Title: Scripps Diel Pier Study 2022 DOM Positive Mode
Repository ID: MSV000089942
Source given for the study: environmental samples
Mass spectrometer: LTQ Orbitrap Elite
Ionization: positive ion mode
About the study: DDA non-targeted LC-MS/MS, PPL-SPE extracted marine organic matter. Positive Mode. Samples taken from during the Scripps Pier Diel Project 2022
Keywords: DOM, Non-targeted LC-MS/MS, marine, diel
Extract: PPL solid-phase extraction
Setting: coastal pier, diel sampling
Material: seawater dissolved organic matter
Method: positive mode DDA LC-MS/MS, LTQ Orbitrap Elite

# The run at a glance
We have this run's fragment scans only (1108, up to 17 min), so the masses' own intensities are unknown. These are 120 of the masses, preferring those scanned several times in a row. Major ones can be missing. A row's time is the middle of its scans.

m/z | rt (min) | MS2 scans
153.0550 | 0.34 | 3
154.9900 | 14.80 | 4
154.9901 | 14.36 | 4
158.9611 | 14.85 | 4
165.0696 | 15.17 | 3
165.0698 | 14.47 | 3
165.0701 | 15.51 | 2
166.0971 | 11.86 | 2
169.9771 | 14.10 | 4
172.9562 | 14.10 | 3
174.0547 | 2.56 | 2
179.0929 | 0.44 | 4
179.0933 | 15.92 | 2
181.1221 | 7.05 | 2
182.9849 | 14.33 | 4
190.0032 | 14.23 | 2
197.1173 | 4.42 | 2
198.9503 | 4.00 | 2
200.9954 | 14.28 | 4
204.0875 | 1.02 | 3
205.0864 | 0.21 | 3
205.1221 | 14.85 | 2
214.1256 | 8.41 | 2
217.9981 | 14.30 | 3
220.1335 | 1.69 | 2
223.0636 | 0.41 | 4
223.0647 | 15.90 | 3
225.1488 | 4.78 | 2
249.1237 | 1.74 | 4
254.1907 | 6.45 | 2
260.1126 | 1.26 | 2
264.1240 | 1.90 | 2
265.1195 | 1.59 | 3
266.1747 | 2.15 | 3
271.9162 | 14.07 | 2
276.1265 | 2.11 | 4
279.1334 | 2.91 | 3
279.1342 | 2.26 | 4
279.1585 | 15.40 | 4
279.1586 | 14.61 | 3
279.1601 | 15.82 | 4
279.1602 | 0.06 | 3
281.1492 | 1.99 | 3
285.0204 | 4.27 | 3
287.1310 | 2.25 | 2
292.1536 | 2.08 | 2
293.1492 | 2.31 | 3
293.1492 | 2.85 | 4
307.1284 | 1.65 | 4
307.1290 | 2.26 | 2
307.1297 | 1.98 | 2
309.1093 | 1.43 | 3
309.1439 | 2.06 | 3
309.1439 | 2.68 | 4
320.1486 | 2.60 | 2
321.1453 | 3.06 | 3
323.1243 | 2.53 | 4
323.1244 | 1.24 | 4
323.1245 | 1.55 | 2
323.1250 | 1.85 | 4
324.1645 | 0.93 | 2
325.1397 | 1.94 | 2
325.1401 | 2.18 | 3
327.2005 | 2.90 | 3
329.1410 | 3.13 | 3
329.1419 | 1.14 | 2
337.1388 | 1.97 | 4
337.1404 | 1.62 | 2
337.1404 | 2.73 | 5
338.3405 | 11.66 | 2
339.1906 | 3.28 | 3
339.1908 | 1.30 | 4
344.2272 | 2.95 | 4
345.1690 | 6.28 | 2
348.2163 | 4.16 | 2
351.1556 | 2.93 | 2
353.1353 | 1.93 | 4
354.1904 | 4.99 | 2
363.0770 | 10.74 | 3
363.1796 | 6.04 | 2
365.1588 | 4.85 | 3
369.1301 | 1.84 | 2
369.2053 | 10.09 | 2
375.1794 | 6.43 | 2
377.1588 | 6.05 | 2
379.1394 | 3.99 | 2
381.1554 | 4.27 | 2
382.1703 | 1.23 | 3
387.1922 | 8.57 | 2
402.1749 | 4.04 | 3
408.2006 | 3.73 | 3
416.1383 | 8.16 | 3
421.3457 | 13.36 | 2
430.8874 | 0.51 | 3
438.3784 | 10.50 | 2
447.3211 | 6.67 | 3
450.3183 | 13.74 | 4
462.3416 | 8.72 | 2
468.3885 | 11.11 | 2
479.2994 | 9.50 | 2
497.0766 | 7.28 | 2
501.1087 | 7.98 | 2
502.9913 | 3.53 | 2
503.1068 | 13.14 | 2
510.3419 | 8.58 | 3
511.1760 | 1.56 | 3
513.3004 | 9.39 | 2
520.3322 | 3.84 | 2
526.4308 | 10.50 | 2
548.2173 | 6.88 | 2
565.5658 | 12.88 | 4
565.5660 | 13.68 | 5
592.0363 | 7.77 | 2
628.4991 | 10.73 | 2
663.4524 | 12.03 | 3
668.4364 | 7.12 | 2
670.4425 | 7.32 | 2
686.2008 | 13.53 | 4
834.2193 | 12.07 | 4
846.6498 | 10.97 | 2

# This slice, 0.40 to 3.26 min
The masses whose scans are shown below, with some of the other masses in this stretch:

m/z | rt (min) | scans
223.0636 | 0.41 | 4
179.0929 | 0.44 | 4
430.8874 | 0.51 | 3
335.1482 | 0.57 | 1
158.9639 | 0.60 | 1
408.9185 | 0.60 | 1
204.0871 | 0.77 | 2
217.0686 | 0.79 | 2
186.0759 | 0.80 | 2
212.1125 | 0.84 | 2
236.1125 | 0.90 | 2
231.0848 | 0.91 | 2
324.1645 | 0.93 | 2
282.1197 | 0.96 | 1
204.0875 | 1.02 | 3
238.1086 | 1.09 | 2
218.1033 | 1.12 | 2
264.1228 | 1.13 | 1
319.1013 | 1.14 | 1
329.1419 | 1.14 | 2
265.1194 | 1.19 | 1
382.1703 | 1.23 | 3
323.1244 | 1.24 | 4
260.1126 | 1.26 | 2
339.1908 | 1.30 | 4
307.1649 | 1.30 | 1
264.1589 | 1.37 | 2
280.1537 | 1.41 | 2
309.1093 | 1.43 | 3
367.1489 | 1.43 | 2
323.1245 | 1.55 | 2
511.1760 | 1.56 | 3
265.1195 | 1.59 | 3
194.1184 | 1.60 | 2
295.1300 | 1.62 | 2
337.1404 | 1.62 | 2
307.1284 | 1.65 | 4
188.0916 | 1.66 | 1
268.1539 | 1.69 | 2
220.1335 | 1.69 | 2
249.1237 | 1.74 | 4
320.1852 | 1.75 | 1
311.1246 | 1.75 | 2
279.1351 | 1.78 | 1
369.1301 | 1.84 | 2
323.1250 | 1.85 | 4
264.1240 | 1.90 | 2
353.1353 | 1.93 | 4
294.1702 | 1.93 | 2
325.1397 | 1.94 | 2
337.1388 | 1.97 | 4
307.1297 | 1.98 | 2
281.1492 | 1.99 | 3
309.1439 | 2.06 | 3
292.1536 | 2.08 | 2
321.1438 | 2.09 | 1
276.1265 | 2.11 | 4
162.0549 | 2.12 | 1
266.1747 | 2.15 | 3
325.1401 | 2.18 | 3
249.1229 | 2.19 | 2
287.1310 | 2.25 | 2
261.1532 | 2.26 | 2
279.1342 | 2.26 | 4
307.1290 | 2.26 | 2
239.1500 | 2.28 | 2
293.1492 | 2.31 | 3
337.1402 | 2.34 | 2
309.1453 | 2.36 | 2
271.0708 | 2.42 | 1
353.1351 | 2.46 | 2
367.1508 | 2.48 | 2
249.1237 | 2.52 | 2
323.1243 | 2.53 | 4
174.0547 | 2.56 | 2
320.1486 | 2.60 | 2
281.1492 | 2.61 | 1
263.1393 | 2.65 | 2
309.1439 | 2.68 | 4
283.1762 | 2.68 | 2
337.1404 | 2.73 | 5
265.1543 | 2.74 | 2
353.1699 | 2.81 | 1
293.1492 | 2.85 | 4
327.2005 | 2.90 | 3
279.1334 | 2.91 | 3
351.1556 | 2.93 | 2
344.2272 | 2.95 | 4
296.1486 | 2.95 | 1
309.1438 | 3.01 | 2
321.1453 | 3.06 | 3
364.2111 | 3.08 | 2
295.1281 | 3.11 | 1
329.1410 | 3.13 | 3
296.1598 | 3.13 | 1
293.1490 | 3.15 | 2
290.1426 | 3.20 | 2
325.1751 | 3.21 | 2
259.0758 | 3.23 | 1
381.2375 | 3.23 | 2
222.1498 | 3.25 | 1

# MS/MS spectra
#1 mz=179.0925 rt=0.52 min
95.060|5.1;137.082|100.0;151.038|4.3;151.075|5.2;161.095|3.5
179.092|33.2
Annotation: Best ion formula, uncertain: C8H11N4O+.
Peak assignments:
  95.060 C5H7N2+ (C3H4N2O lost)
  137.082 C6H9N4+ (C2H2O lost)
  179.092 C8H11N4O+ precursor

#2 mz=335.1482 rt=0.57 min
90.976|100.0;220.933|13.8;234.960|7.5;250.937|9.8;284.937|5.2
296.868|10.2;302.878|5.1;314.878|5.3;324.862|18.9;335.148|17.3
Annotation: Best ion formula, uncertain: C18H23O6+. This spectrum alone may not be enough to confirm it. Much of the strong signal is not assigned to this ion.

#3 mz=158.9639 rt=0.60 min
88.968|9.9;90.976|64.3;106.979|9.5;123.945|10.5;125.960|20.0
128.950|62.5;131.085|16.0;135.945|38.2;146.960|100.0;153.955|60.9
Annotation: Reads as salt cluster ion.

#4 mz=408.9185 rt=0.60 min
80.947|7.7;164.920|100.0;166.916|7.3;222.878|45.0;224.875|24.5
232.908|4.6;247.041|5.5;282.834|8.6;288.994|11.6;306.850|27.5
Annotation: Reads as inorganic or metal-containing ion.

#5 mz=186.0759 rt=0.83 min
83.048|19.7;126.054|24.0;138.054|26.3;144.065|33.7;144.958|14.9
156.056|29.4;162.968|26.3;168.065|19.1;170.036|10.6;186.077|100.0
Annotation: Mass differences fit H2O to 168.065, C2H2O to 144.065, C2H4O2 to 126.054. Fragments with one fitting formula: 168.065 C8H10NO3+, 144.065 C6H10NO3+, 138.054 C7H8NO2+, 126.054 C6H8NO2+, 83.048 C5H7O+. No confident formula. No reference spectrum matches.

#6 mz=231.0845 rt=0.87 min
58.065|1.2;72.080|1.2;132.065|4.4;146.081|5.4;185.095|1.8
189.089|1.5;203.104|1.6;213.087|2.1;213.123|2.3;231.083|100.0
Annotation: Fragments with one fitting formula: 72.080 C4H10N+, 58.065 C3H8N+. No confident formula. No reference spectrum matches.

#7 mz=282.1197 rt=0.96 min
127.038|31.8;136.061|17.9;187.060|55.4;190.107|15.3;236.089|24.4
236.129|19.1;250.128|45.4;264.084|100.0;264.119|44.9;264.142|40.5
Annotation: Mass differences fit C6H10O4 to 136.061. Fragments with one fitting formula: 136.061 C5H6N5+. No confident formula. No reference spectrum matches.

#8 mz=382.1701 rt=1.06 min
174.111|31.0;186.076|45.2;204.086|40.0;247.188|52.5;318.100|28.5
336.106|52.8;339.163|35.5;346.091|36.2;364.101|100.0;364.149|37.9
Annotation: Best ion formula, uncertain: C15H28NO10+. This scan alone may not settle the call.

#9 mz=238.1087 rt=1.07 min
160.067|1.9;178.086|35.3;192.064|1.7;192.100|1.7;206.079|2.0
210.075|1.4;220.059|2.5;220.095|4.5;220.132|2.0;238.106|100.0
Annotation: C12H16NO4+; most likely C12H15NO4 as [M+H]+. No structure assigned.
Peak assignments:
  178.086 C10H12NO2+ (C2H4O2 lost)
  192.064 C10H10NO3+ (C2H6O lost)
  192.100 C11H14NO2+ (CH2O2 lost)
  220.095 C12H14NO3+ (H2O lost)
  238.106 C12H16NO4+ precursor

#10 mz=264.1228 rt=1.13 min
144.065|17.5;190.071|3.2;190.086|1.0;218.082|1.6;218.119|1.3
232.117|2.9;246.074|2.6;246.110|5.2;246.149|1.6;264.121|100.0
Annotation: Best ion formula, uncertain: C14H18NO4+.
Peak assignments:
  144.065 C6H10NO3+
  190.086 C11H12NO2+ (C3H6O2 lost)
  246.110 C14H16NO3+ (H2O lost)
  264.121 C14H18NO4+ precursor
Ranked candidates for C14H17NO4 [M+H]+:
  2-morpholin-4-yl-4-oxo-4-phenylbutanoic acid, O=C(CC(C(=O)O)N1CCOCC1)c1ccccc1 9%
  O=C(O)C1CCCN1C(Cc1ccccc1)C(=O)O 3%
  none of these 88%

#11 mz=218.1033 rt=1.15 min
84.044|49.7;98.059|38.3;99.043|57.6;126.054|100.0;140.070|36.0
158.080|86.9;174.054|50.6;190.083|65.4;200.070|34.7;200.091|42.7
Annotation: Mass differences fit H2O to 200.091. Fragments with one fitting formula: 158.080 C7H12NO3+, 140.070 C7H10NO2+, 126.054 C6H8NO2+, 99.043 C5H7O2+, 98.059 C5H8NO+, 84.044 C4H6NO+. No confident formula. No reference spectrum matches.

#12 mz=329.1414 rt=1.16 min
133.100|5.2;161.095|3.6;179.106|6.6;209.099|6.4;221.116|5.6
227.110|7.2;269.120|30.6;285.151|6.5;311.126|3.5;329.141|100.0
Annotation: Mass differences fit CO2 to 285.151, C2H4O2 to 269.120. Fragments with one fitting formula: 133.100 C10H13+. Formula candidates: C16H25O5S+, score 0.32. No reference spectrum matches.

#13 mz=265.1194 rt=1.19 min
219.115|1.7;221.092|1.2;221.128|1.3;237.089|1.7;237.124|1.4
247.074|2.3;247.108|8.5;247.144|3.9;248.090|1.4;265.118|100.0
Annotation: Reads as calcium adduct ion (CaC10H22N2O2Na+).

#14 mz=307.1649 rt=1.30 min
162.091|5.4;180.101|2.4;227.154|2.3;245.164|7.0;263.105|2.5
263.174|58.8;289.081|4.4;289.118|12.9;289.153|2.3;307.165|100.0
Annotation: Best ion formula, uncertain: C16H23N2O4+. This spectrum alone may not be enough to confirm it.
Peak assignments:
  162.091 C10H12NO+
  180.101 C10H14NO2+
  245.164 C15H21N2O+ (CH2O3 lost)
  263.174 C15H23N2O2+ (CO2 lost)
  307.165 C16H23N2O4+ precursor

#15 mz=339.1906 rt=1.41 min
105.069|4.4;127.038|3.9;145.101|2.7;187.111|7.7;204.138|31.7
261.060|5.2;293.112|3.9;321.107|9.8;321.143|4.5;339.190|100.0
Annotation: Fragments with one fitting formula: 145.101 C11H13+, 127.038 C6H7O3+, 105.069 C8H9+. No confident formula. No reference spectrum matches.

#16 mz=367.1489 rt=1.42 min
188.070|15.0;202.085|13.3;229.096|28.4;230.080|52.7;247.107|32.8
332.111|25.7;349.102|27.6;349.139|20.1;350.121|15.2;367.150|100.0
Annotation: [M+H]+ of C17H22N2O7; best candidate, uncertain: Tryptophan 2-C-mannoside, NC(Cc1c(C2OC(CO)C(O)C(O)C2O)[nH]c2ccccc12)C(=O)O.
Peak assignments:
  188.070 C11H10NO2+
  202.085 C12H12NO2+
  229.096 C13H13N2O2+
  230.080 C13H12NO3+
  247.107 C13H15N2O3+
  332.111 C17H18NO6+ (H2O + NH3 lost)
  349.139 C17H21N2O6+ (H2O lost)
  350.121 C17H20NO7+ (NH3 lost)
  367.150 C17H23N2O7+ precursor
Ranked candidates for C17H22N2O7 [M+H]+:
  Tryptophan 2-C-mannoside, NC(Cc1c(C2OC(CO)C(O)C(O)C2O)[nH]c2ccccc12)C(=O)O 60%
  O=C(O)C1Cc2c([nH]c3ccccc23)C(C(O)C(O)C(O)C(O)CO)N1 10%
  1-beta-D-Glucopyranosyl-L-tryptophan, NC(Cc1cn(C2OC(CO)C(O)C(O)C2O)c2ccccc12)C(=O)O 6%
  none of these 24%

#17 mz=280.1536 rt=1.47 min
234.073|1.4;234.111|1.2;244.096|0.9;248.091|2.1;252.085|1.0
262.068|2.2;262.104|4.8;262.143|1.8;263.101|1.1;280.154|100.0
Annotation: Best ion formula, uncertain: C15H22NO4+. This ion alone may not settle the call.

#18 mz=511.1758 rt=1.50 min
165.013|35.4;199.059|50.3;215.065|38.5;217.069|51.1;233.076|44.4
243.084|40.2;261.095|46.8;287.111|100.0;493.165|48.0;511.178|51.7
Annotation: No confident formula. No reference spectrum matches.

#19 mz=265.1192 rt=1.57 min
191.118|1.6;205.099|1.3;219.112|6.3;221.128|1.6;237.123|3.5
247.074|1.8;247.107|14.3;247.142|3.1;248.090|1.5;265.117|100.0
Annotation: C13H17N2O4+; most likely C13H16N2O4 as [M+H]+. No structure assigned.
Peak assignments:
  191.118 C11H15N2O+ (C2H2O3 lost)
  219.112 C12H15N2O2+ (CH2O2 lost)
  221.128 C12H17N2O2+ (CO2 lost)
  237.123 C12H17N2O3+ (CO lost)
  247.107 C13H15N2O3+ (H2O lost)
  248.090 C13H14NO4+ (NH3 lost)
  265.117 C13H17N2O4+ precursor

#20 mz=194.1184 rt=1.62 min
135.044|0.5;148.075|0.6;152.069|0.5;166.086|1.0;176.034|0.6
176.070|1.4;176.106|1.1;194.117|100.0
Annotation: C11H16NO2+; most likely C11H15NO2 as [M+H]+. No structure assigned.
Peak assignments:
  135.044 C8H7O2+ (C3H9N lost)
  148.075 C9H10NO+ (C2H6O lost)
  152.069 C8H10NO2+ (C3H6 lost)
  166.086 C9H12NO2+ (C2H4 lost)
  176.106 C11H14NO+ (H2O lost)
  194.117 C11H16NO2+ precursor
Ranked candidates for C11H15NO2 [M+H]+:
  4-(Butylamino)benzoic acid, CCCCNc1ccc(C(=O)O)cc1 10%
  none of these 90%

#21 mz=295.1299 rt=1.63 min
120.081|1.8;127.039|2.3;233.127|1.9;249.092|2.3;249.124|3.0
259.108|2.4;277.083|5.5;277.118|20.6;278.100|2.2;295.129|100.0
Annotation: Mass differences fit H2O to 277.118, 2 H2O to 259.108, CH2O2 to 249.124. Formula candidates: C12H24O6P+, score 0.55. Top candidate: [M+H]+ of C12H23O6P. Under C12H24O6P+: assigned product ions: 277.118 C12H22O5P+, 259.108 C12H20O4P+, 249.124 C11H22O4P+, 127.039 C6H7O3+. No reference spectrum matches.

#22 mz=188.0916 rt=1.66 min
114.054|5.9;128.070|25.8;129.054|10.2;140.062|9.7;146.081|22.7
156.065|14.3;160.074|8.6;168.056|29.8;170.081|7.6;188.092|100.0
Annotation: The ion is C8H14NO4+.
Peak assignments:
  114.054 C5H8NO2+ (C3H6O2 lost)
  128.070 C6H10NO2+ (C2H4O2 lost)
  129.054 C6H9O3+ (C2H5NO lost)
  146.081 C6H12NO3+ (C2H2O lost)
  156.065 C7H10NO3+ (CH4O lost)
  170.081 C8H12NO3+ (H2O lost)
  188.092 C8H14NO4+ precursor

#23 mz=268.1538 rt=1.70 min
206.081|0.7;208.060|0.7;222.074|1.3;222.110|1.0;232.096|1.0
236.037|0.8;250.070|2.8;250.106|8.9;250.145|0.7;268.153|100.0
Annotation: Best ion formula, uncertain: C14H22NO4+. This spectrum alone may not be enough to confirm it.

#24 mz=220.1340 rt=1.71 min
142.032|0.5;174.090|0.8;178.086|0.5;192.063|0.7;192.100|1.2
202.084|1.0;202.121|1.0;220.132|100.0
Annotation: C13H18NO2+; most likely C13H17NO2 as [M+H]+. No structure assigned.

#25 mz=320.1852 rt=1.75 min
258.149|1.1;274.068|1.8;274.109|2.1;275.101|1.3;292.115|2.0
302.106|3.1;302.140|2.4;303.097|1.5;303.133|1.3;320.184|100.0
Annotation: Best ion formula, uncertain: C18H26NO4+. This spectrum alone may not be enough to confirm it.

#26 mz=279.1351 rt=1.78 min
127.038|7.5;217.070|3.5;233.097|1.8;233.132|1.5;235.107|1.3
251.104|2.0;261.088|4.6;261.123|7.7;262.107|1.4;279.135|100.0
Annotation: Mass differences fit NH3 to 262.107, H2O to 261.123, C2H4 to 251.104. Fragments with one fitting formula: 127.038 C6H7O3+. No confident formula. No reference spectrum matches.

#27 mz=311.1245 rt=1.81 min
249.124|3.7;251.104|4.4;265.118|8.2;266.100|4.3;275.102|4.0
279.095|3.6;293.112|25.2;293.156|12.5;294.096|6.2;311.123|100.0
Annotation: [M+H]+ of C14H18N2O6; a weak lead is NC(=O)CCC(NC(Cc1ccc(O)cc1)C(=O)O)C(=O)O or something close to it.
Peak assignments:
  266.100 C13H16NO5+ (CH3NO lost)
  275.102 C14H15N2O4+ (2 H2O lost)
  279.095 C13H15N2O5+ (CH4O lost)
  293.112 C14H17N2O5+ (H2O lost)
  294.096 C14H16NO6+ (NH3 lost)
  311.123 C14H19N2O6+ precursor
Ranked candidates for C14H18N2O6 [M+H]+:
  NC(=O)CCC(NC(Cc1ccc(O)cc1)C(=O)O)C(=O)O 36%
  Glutamyltyrosine, NC(CCC(=O)NC(Cc1ccc(O)cc1)C(=O)O)C(=O)O 3%
  none of these 61%

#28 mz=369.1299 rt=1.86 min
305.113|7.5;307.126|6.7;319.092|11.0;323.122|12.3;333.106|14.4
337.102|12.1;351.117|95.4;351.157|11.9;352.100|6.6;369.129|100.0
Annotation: C16H21N2O8+; most likely C16H20N2O8 as [M+H]+. No structure assigned.
Peak assignments:
  319.092 C15H15N2O6+
  323.122 C15H19N2O6+ (CH2O2 lost)
  333.106 C16H17N2O6+ (2 H2O lost)
  337.102 C15H17N2O7+ (CH4O lost)
  351.117 C16H19N2O7+ (H2O lost)
  352.100 C16H18NO8+ (NH3 lost)
  369.129 C16H21N2O8+ precursor

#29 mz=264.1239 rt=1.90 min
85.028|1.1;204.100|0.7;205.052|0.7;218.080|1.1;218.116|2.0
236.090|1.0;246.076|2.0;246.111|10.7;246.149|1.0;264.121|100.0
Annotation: C14H18NO4+; most likely C14H17NO4 as [M+H]+. No structure assigned.
Peak assignments:
  85.028 C4H5O2+
  218.080 C12H12NO3+ (C2H6O lost)
  218.116 C13H16NO2+ (CH2O2 lost)
  246.111 C14H16NO3+ (H2O lost)
  264.121 C14H18NO4+ precursor

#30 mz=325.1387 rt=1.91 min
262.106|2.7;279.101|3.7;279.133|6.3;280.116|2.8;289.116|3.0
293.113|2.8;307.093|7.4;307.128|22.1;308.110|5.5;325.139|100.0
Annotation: C15H21N2O6+; most likely C15H20N2O6 as [M+H]+. No structure assigned.
Peak assignments:
  262.106 C14H16NO4+ (CH5NO2 lost)
  279.133 C14H19N2O4+ (CH2O2 lost)
  280.116 C14H18NO5+ (CH3NO lost)
  289.116 C15H17N2O4+ (2 H2O lost)
  293.113 C14H17N2O5+ (CH4O lost)
  307.128 C15H19N2O5+ (H2O lost)
  325.139 C15H21N2O6+ precursor

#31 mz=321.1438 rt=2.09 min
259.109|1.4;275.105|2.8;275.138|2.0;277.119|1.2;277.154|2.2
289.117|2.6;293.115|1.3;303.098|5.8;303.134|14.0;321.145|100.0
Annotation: Mass differences fit CH4O to 289.117, CO2 to 277.154, CH2O2 to 275.138. No confident formula. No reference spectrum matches.

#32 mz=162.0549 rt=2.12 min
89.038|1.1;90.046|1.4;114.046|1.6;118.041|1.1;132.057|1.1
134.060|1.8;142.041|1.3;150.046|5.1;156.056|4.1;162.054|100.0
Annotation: The ion is C9H8NO2+.

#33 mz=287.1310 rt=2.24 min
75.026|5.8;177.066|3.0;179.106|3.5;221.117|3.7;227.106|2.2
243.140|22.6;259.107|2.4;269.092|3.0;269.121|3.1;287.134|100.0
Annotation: Mass differences fit CO2 to 243.140. Formula candidates: C14H23O4S+, score 0.83. Top candidate: [M+H]+ of C14H22O4S. Under C14H23O4S+: fragments: 243.140 C13H23O2S+, 221.117 C13H17O3+, 179.106 C11H15O2+, 75.026 C3H7S+. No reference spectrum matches.

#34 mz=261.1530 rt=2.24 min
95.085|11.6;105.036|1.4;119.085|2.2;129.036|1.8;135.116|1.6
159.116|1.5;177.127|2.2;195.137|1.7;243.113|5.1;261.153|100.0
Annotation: Fragments with one fitting formula: 95.085 C7H11+. No confident formula. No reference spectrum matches.

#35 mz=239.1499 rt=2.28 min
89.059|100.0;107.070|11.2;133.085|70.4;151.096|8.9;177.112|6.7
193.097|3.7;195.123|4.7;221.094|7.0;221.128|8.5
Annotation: Likely pentaethylene glycol, OCCOCCOCCOCCOCCO (C10H22O6, [M+H]+). Likely class: Organooxygen compounds.
Peak assignments:
  89.059 C4H9O2+ (piece *CCOCCO)
  107.070 C4H11O3+ (piece *OCCOCCO)
  133.085 C6H13O3+ (piece *CCOCCOCCO)
  151.096 C6H15O4+ (piece *OCCOCCOCCO)
  177.112 C8H17O4+ (piece *CCOCCOCCOCCO)
Ranked candidates for C10H22O6 [M+H]+:
  pentaethylene glycol, OCCOCCOCCOCCOCCO 75%
  none of these 25%

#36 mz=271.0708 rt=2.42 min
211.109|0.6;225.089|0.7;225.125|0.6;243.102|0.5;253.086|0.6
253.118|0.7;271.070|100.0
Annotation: Best ion formula, uncertain: C14H11N2O4+. This ion alone may not settle the call.

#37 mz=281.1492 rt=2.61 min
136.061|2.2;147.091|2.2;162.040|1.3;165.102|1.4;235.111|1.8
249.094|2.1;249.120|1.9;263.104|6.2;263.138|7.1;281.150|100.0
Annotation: Mass differences fit H2O to 263.138. Fragments with one fitting formula: 147.091 C9H11N2+, 136.061 C5H6N5+. No confident formula. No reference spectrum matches.

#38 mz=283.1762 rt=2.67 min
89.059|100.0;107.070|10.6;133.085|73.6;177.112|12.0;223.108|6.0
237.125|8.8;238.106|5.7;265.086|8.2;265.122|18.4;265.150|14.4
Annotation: Fragments with one fitting formula: 133.085 C6H13O3+, 107.070 C4H11O3+, 89.059 C4H9O2+. No confident formula. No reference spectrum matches.

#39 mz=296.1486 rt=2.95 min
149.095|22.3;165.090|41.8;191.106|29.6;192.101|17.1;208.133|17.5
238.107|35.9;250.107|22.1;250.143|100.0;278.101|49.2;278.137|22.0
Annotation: Mass differences fit H2O to 278.137, CH2O2 to 250.143. Fragments with one fitting formula: 165.090 C10H13O2+, 149.095 C10H13O+. No confident formula. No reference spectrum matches.

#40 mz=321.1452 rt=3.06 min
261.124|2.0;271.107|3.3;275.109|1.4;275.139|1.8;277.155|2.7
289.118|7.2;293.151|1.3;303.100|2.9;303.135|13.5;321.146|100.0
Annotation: Mass differences fit H2O to 303.135, CH4O to 289.118, CO2 to 277.155, C2H4O2 to 261.124. Formula candidates: C14H26O6P+, score 0.55; C19H22NaO3+, score 0.11. Top candidate: [M+H]+ of C14H25O6P. Under C14H26O6P+: peaks explained: 303.135 C14H24O5P+, 289.118 C13H22O5P+, 277.155 C13H26O4P+, 275.139 C13H24O4P+, 271.107 C13H20O4P+, 261.124 C12H22O4P+. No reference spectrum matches.

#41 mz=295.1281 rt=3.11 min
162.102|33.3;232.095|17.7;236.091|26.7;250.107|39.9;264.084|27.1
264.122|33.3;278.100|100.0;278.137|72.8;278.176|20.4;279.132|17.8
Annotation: Best ion formula, uncertain: C14H19N2O5+.
Peak assignments:
  232.095 C13H14NO3+ (CH5NO2 lost)
  236.091 C12H14NO4+ (C2H5NO lost)
  250.107 C13H16NO4+ (CH3NO lost)
  264.084 C13H14NO5+ (CH5N lost)
  278.100 C14H16NO5+ (NH3 lost)

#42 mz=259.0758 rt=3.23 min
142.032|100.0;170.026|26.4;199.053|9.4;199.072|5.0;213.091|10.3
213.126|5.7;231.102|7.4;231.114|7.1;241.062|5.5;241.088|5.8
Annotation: C10H15N2O4S+; most likely C10H14N2O4S as [M+H]+. No structure assigned. Likely class: Carboxylic acids and derivatives.
Peak assignments:
  142.032 C6H8NOS+
  170.026 C7H8NO2S+ (C3H7NO2 lost)
  199.053 C8H11N2O2S+ (C2H4O2 lost)
  241.062 C10H13N2O3S+ (H2O lost)

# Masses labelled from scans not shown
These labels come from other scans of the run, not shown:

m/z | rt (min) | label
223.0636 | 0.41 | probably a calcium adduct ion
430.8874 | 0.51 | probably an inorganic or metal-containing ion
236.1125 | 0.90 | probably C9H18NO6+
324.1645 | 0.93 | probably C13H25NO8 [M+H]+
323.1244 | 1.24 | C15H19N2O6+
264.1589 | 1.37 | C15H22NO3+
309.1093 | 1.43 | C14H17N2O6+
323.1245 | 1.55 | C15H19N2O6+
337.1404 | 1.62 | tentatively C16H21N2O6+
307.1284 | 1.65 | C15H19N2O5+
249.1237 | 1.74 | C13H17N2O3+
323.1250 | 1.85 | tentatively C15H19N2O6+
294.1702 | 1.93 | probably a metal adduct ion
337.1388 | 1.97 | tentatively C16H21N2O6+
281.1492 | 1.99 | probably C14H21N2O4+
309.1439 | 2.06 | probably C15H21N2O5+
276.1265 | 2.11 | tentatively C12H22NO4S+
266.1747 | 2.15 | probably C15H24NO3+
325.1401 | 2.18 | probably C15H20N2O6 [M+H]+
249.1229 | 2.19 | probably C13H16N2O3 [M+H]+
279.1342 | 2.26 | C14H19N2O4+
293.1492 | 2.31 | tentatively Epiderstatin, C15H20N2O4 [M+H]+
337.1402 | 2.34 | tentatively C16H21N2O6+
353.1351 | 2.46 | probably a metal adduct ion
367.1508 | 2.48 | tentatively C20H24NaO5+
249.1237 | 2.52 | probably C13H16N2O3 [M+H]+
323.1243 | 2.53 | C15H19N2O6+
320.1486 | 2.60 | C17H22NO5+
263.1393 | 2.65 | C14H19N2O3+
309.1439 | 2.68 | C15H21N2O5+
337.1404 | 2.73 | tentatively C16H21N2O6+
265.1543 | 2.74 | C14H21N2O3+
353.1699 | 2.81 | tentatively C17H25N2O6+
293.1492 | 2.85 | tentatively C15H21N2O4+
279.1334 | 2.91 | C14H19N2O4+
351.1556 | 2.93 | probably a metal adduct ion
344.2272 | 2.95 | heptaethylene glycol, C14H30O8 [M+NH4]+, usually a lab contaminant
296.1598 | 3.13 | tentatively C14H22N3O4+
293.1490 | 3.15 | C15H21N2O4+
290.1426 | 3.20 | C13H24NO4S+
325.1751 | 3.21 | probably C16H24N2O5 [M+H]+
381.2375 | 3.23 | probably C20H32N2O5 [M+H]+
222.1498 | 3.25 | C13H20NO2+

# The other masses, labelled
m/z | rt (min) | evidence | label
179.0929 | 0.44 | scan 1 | tentatively C8H11N4O+
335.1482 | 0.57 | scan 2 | tentatively C18H23O6+ (the spectrum may be mixed)
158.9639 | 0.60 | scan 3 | probably a salt cluster ion
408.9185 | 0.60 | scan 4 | probably an inorganic or metal-containing ion
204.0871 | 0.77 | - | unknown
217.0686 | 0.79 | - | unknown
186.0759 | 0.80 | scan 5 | unknown
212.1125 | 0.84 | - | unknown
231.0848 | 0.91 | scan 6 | unknown
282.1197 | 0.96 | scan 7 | unknown
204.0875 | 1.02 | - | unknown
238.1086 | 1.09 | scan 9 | probably C12H15NO4 [M+H]+
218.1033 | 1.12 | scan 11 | unknown
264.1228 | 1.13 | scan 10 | tentatively C14H18NO4+
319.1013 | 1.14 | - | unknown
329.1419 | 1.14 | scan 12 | unknown
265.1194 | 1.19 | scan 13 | probably a calcium adduct ion
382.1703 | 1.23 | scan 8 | tentatively C15H28NO10+
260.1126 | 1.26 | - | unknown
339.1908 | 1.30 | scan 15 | unknown
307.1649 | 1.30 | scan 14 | tentatively C16H23N2O4+
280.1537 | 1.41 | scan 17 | tentatively C15H22NO4+
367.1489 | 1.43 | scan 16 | tentatively Tryptophan 2-C-mannoside, C17H22N2O7 [M+H]+
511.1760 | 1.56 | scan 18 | unknown
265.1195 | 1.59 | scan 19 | probably C13H16N2O4 [M+H]+
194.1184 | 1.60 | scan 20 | probably C11H15NO2 [M+H]+
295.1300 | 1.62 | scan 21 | unknown
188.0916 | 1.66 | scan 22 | C8H14NO4+
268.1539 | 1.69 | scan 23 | tentatively C14H22NO4+
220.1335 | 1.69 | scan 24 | probably C13H17NO2 [M+H]+
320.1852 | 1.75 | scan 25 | tentatively C18H26NO4+
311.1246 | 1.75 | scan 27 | tentatively NC(=O)CCC(NC(Cc1ccc(O)cc1)C(=O)O)C(=O)O or an isomer, C14H18N2O6 [M+H]+
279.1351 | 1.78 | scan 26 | unknown
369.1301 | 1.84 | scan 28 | probably C16H20N2O8 [M+H]+
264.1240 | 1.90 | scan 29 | probably C14H17NO4 [M+H]+
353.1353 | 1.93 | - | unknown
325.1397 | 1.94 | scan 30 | probably C15H20N2O6 [M+H]+
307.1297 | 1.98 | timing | probably [M+H-H2O]+ of the molecule that gives 325.1397 (C15H20N2O6)
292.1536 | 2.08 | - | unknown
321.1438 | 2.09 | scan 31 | unknown
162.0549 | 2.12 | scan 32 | probably C9H8NO2+
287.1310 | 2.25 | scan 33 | unknown
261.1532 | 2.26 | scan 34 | unknown
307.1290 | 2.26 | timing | probably [M+H-H2O]+ of the molecule that gives 325.1401 (C15H20N2O6)
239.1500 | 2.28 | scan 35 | likely pentaethylene glycol, C10H22O6 [M+H]+, usually a lab contaminant
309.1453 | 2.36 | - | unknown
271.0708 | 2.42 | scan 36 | tentatively C14H11N2O4+
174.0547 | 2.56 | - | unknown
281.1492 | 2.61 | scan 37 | unknown
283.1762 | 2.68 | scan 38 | unknown
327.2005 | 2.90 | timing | probably [M+H]+ of the molecule that gives 344.2272 (heptaethylene glycol), usually a lab contaminant
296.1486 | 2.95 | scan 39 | unknown
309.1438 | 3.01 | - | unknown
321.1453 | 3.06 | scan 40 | unknown
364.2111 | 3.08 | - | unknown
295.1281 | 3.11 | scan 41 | tentatively C14H19N2O5+
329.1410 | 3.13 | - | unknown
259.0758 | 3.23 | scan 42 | probably C10H14N2O4S [M+H]+

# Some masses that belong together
- At 1.94 min, 2 masses probably come from one molecule, C15H20N2O6: 325.1397 [M+H]+ and 307.1297 [M+H-H2O]+.
- At 2.18 min, 2 masses probably come from one molecule, C15H20N2O6: 325.1401 [M+H]+ and 307.1290 [M+H-H2O]+.
- At 2.95 min, 2 masses probably come from one molecule, heptaethylene glycol (C14H30O8), usually a lab contaminant: 344.2272 [M+NH4]+ and 327.2005 [M+H]+.